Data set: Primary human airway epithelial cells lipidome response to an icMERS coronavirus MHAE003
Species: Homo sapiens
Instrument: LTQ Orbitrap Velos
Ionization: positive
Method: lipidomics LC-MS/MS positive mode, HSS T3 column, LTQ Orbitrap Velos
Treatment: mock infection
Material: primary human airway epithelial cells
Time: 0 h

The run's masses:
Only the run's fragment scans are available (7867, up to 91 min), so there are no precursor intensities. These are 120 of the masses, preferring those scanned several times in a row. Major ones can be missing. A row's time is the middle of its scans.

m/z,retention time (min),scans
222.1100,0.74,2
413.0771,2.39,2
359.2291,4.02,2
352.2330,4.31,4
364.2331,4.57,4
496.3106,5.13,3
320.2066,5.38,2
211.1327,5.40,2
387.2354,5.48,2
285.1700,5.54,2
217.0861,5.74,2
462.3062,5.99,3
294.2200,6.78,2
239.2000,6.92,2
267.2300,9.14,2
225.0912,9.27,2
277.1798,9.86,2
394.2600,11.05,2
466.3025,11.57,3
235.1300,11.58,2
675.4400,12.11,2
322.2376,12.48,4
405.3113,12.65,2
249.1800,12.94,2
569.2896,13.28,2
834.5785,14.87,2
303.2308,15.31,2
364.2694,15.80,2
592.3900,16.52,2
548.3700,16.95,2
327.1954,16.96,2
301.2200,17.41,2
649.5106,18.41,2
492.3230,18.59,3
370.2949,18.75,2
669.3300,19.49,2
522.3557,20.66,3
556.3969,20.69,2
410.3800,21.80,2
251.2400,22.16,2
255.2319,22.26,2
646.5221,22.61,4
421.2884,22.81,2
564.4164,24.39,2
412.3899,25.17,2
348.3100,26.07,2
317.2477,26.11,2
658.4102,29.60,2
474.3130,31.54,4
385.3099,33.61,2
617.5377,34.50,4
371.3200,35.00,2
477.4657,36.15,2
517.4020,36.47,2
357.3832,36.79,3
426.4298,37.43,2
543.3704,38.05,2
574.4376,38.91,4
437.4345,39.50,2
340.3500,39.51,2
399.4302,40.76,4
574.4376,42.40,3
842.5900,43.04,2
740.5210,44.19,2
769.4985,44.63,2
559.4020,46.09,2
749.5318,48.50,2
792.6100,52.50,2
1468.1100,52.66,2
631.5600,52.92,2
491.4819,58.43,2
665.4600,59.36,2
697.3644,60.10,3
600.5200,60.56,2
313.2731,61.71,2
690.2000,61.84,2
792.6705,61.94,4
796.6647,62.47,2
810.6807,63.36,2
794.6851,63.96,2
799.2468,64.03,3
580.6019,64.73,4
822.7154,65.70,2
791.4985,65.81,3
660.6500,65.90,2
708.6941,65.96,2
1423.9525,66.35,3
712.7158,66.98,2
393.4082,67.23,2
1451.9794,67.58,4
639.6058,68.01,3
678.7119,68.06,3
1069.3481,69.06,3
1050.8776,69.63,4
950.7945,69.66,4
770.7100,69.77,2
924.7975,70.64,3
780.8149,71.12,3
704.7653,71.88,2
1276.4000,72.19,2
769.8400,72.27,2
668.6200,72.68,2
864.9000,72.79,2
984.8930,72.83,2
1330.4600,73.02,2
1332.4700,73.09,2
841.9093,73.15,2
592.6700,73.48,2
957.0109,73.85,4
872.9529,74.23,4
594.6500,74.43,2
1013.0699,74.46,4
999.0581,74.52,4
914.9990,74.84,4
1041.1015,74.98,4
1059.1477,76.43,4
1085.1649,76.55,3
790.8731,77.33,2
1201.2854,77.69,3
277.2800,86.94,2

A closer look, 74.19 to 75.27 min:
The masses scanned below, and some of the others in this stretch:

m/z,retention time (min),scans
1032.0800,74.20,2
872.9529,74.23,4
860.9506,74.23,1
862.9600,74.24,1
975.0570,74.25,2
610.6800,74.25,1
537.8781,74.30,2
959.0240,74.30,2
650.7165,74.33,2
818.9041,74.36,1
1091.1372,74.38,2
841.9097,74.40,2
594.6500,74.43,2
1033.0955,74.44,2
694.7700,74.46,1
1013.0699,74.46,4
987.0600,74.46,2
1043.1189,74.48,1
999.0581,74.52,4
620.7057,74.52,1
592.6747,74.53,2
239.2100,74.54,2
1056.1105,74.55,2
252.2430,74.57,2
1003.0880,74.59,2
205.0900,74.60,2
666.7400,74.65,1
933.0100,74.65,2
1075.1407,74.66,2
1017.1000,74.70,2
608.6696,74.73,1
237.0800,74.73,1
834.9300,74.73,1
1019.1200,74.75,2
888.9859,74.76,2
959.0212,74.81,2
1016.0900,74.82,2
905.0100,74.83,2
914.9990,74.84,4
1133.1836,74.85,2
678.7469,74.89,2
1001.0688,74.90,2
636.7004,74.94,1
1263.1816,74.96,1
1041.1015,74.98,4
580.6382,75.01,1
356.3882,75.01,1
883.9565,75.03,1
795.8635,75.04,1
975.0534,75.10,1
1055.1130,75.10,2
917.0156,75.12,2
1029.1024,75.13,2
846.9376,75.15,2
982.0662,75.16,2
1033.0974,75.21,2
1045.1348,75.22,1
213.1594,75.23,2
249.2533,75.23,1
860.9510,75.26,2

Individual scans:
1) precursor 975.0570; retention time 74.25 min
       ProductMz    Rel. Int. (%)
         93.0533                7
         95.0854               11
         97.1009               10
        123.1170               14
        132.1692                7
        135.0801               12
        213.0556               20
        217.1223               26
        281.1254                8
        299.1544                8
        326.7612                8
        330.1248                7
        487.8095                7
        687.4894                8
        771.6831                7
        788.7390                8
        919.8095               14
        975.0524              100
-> By mass alone: 123.1170 C9H15+, 97.1009 C7H13+, 95.0854 C7H11+.

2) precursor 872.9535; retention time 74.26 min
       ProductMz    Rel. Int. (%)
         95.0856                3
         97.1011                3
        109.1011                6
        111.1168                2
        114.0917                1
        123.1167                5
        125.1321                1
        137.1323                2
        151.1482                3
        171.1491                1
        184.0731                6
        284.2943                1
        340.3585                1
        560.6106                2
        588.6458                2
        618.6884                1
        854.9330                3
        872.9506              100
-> By mass alone: 151.1482 C11H19+, 137.1323 C10H17+, 125.1321 C9H17+, 123.1167 C9H15+, 111.1168 C8H15+, 109.1011 C8H13+, 97.1011 C7H13+, 95.0856 C7H11+.

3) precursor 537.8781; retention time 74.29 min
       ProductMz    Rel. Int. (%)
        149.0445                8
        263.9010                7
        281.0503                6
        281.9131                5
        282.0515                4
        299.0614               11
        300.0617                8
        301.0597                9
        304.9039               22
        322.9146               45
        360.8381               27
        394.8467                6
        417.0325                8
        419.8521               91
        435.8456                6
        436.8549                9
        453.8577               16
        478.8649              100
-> Likely inorganic or metal-containing ion. (p = 0.80)

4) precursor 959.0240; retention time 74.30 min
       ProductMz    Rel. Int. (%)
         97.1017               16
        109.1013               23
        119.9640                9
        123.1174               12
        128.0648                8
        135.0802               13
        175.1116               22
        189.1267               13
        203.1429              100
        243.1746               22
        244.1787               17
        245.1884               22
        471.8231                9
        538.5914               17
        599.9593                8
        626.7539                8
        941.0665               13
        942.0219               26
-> By mass alone: 123.1174 C9H15+, 109.1013 C8H13+, 97.1017 C7H13+.

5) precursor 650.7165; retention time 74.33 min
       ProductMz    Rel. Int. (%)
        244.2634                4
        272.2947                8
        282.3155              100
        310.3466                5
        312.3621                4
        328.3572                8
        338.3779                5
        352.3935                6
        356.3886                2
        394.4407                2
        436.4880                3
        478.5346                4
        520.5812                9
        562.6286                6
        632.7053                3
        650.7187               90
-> Ion C44H92NO+, likely [M+H]+ of C44H91NO; structure open. (p = 0.83).
Peaks: 244.2634 = C15H34NO+; 272.2947 = C17H38NO+; 282.3155 = C19H40N+; 310.3466 = C21H44N+; 312.3621 = C21H46N+; 328.3572 = C21H46NO+; 338.3779 = C23H48N+; 352.3935 = C24H50N+; 478.5346 = C33H68N+; 520.5812 = C36H74N+; 562.6286 = C39H80N+ loss of C5H12O; 650.7187 = C44H92NO+ precursor

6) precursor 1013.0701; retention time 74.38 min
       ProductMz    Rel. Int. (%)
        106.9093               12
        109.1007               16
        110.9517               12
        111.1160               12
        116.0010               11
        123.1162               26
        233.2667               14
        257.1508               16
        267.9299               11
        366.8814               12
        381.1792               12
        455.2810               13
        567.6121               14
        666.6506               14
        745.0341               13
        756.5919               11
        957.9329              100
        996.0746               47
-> By mass alone: 123.1162 C9H15+, 111.1160 C8H15+, 109.1007 C8H13+.

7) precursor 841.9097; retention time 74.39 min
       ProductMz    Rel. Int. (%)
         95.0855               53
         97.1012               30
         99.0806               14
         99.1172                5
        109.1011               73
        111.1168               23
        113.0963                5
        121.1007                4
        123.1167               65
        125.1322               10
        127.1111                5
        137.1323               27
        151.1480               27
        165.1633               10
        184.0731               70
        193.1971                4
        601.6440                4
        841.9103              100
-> By mass alone: 165.1633 C12H21+, 151.1480 C11H19+, 137.1323 C10H17+, 125.1322 C9H17+, 123.1167 C9H15+, 121.1007 C9H13+, 111.1168 C8H15+, 109.1011 C8H13+, 99.1172 C7H15+, 97.1012 C7H13+, 95.0855 C7H11+.

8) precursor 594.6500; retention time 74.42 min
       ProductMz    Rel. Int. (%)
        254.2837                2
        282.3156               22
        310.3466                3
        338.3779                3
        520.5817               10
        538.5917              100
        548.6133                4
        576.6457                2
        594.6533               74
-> Ion formula probably C40H84NO+. (p = 0.85). Likely class: Organonitrogen compounds.
Peaks: 282.3156 = C19H40N+; 520.5817 = C36H74N+ loss of C4H10O; 538.5917 = C36H76NO+ loss of C4H8; 548.6133 = C38H78N+ loss of C2H6O; 594.6533 = C40H84NO+ precursor
Candidates for C40H83NO [M+H]+, with the chance of each: CCCCCCCCCCCCCCCCCC[N+]([O-])(CCCCCCCCCCCCCCCCCC)C(C)(C)C (in silico), p=5%; N-butyl-N-octadecyloctadecan-1-amine oxide, CCCCCCCCCCCCCCCCCC[N+]([O-])(CCCC)CCCCCCCCCCCCCCCCCC, p=5%; something else, p=90%

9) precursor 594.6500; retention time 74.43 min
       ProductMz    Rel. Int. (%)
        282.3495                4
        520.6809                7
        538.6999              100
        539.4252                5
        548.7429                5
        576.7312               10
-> Ion formula probably C40H84NO+. This scan alone may not settle the call.

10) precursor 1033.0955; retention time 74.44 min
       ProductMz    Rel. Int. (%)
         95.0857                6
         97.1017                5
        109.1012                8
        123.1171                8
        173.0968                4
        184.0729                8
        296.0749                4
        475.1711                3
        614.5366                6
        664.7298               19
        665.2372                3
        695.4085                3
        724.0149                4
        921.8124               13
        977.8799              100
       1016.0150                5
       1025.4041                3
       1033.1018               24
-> By mass alone: 123.1171 C9H15+, 109.1012 C8H13+, 97.1017 C7H13+, 95.0857 C7H11+.

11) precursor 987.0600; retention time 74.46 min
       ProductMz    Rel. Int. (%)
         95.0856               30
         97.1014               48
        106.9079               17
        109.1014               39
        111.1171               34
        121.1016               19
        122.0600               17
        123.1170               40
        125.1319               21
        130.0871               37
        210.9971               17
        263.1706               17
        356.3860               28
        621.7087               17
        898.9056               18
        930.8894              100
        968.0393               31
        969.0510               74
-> Losses from the precursor: H2O to 969.0510. By mass alone: 130.0871 C6H12NO2+, 125.1319 C9H17+, 123.1170 C9H15+, 121.1016 C9H13+, 111.1171 C8H15+, 109.1014 C8H13+, 97.1014 C7H13+, 95.0856 C7H11+.

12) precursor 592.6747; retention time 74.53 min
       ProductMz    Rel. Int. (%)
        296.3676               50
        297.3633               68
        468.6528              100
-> Ion formula probably C41H86N+.

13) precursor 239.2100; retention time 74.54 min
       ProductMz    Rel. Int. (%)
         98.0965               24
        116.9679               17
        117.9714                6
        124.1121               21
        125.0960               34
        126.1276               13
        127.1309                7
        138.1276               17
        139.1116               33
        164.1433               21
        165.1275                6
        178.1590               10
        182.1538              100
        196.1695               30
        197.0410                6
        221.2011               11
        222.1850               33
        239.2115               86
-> Ion C14H27N2O+, likely [M+H]+ of C14H26N2O; structure open. (p = 0.71).
Peaks: 98.0965 = C6H12N+; 124.1121 = C8H14N+; 125.0960 = C8H13O+; 126.1276 = C8H16N+; 138.1276 = C9H16N+; 139.1116 = C9H15O+; 164.1433 = C11H18N+ loss of C3H9NO; 165.1275 = C11H17O+ loss of C3H10N2; 178.1590 = C12H20N+ loss of C2H7NO; 182.1538 = C11H20NO+ loss of C3H7N; 196.1695 = C12H22NO+ loss of C2H5N; 221.2011 = C14H25N2+ loss of H2O; 222.1850 = C14H24NO+ loss of NH3; 239.2115 = C14H27N2O+ precursor

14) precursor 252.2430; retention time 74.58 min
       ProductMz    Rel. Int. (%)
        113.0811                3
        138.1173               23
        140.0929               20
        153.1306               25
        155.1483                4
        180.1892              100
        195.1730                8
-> The ion is C15H30N3+. This scan alone may not settle the call. Some main peaks are unassigned, so the spectrum may be mixed.

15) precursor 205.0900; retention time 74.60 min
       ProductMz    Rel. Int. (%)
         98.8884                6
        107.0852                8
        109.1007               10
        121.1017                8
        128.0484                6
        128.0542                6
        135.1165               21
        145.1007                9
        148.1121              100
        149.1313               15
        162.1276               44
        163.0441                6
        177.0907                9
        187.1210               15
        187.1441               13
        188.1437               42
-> By mass alone: 145.1007 C11H13+, 109.1007 C8H13+.

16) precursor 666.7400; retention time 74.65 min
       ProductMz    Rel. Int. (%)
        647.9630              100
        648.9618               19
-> Likely inorganic or metal-containing ion. This scan alone may not settle the call. (p = 0.78)

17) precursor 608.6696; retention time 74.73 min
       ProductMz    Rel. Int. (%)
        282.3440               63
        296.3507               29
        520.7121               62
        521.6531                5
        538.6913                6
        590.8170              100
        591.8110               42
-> Likely inorganic or metal-containing ion. This scan alone may not settle the call. (p = 0.78)

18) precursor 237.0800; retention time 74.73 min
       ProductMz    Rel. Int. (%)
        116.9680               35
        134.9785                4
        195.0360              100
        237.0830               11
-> Likely inorganic or metal-containing ion. (p = 0.93)

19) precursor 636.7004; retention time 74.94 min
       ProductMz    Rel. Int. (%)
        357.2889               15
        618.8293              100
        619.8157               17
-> Ion formula probably C43H90NO+.

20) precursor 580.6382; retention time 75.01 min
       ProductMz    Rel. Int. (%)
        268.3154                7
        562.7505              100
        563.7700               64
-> Ion formula probably C39H82NO+.

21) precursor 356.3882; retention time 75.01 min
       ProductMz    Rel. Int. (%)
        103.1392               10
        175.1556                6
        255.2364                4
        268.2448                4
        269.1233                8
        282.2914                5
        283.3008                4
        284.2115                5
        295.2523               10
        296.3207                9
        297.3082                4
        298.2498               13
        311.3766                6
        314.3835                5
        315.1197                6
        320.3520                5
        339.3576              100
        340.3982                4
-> Ion formula probably C23H50NO+.

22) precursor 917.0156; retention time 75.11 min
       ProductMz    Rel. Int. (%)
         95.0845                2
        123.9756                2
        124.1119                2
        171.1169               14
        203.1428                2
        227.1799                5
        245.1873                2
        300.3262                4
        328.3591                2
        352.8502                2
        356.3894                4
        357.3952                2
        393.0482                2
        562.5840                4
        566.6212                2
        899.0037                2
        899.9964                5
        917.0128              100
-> Losses from the precursor: H2O to 899.0037. By mass alone: 171.1169 C13H15+, 124.1119 C8H14N+.

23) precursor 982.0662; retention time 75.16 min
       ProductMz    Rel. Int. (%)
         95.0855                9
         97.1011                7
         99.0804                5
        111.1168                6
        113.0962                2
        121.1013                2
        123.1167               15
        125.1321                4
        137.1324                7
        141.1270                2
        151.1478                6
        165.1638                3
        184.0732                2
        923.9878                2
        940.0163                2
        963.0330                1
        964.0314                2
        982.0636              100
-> Losses from the precursor: C3H6 to 940.0163. By mass alone: 165.1638 C12H21+, 151.1478 C11H19+, 137.1324 C10H17+, 125.1321 C9H17+, 123.1167 C9H15+, 121.1013 C9H13+, 111.1168 C8H15+, 97.1011 C7H13+, 95.0855 C7H11+.

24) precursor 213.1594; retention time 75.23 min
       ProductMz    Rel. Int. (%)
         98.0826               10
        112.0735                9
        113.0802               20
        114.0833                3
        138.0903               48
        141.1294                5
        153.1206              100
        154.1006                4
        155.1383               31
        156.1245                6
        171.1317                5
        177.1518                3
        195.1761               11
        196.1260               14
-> The ion is C11H21N2O2+. This scan alone may not settle the call. Some main peaks are unassigned, so the spectrum may be mixed.

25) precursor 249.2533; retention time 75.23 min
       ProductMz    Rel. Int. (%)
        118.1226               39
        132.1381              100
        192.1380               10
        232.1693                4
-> By mass alone: 132.1381 C7H18NO+, 118.1226 C6H16NO+.

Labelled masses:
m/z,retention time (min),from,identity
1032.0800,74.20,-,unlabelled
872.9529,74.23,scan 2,unlabelled
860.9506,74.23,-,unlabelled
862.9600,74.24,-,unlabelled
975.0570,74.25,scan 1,unlabelled
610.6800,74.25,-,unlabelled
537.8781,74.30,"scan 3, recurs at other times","probably an inorganic or metal-containing ion (perhaps background, or a peak's tail)"
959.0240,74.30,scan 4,unlabelled
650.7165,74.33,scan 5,probably C44H91NO [M+H]+
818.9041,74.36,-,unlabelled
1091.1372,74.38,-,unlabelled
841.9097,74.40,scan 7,unlabelled
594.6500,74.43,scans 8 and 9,tentatively C40H84NO+
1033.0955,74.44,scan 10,unlabelled
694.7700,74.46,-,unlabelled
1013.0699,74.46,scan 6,unlabelled
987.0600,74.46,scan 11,unlabelled
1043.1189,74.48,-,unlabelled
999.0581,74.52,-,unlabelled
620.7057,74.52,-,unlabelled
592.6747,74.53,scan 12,tentatively C41H86N+
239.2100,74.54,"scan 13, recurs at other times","probably C14H26N2O [M+H]+ (perhaps background, or a peak's tail)"
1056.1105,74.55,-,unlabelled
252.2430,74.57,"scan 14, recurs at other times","probably C15H30N3+ (the spectrum may be mixed) (perhaps background, or a peak's tail)"
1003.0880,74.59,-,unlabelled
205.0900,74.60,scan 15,unlabelled
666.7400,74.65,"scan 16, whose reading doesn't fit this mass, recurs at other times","unlabelled (perhaps background, or a peak's tail)"
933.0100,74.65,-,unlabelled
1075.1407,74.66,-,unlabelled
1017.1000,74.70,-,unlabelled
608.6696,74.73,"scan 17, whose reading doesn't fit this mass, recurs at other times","unlabelled (perhaps background, or a peak's tail)"
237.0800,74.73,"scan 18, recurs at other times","probably an inorganic or metal-containing ion (perhaps background, or a peak's tail)"
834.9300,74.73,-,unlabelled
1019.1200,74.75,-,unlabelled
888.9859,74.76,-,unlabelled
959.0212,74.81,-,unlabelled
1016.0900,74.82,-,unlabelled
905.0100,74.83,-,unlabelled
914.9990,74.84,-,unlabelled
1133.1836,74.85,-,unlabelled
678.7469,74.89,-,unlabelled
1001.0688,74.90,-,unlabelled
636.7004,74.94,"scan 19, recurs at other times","tentatively C43H90NO+ (perhaps background, or a peak's tail)"
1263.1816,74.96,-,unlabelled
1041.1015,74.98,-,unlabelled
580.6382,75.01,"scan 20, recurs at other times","tentatively C39H82NO+ (perhaps background, or a peak's tail)"
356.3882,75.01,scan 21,tentatively C23H50NO+
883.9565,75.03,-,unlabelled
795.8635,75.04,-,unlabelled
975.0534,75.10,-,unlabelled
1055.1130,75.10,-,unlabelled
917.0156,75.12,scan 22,unlabelled
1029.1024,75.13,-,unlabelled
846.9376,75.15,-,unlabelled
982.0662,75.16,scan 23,unlabelled
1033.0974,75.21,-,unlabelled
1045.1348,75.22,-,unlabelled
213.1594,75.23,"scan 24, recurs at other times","probably C11H21N2O2+ (the spectrum may be mixed) (perhaps background, or a peak's tail)"
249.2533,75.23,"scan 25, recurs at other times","unlabelled (perhaps background, or a peak's tail)"
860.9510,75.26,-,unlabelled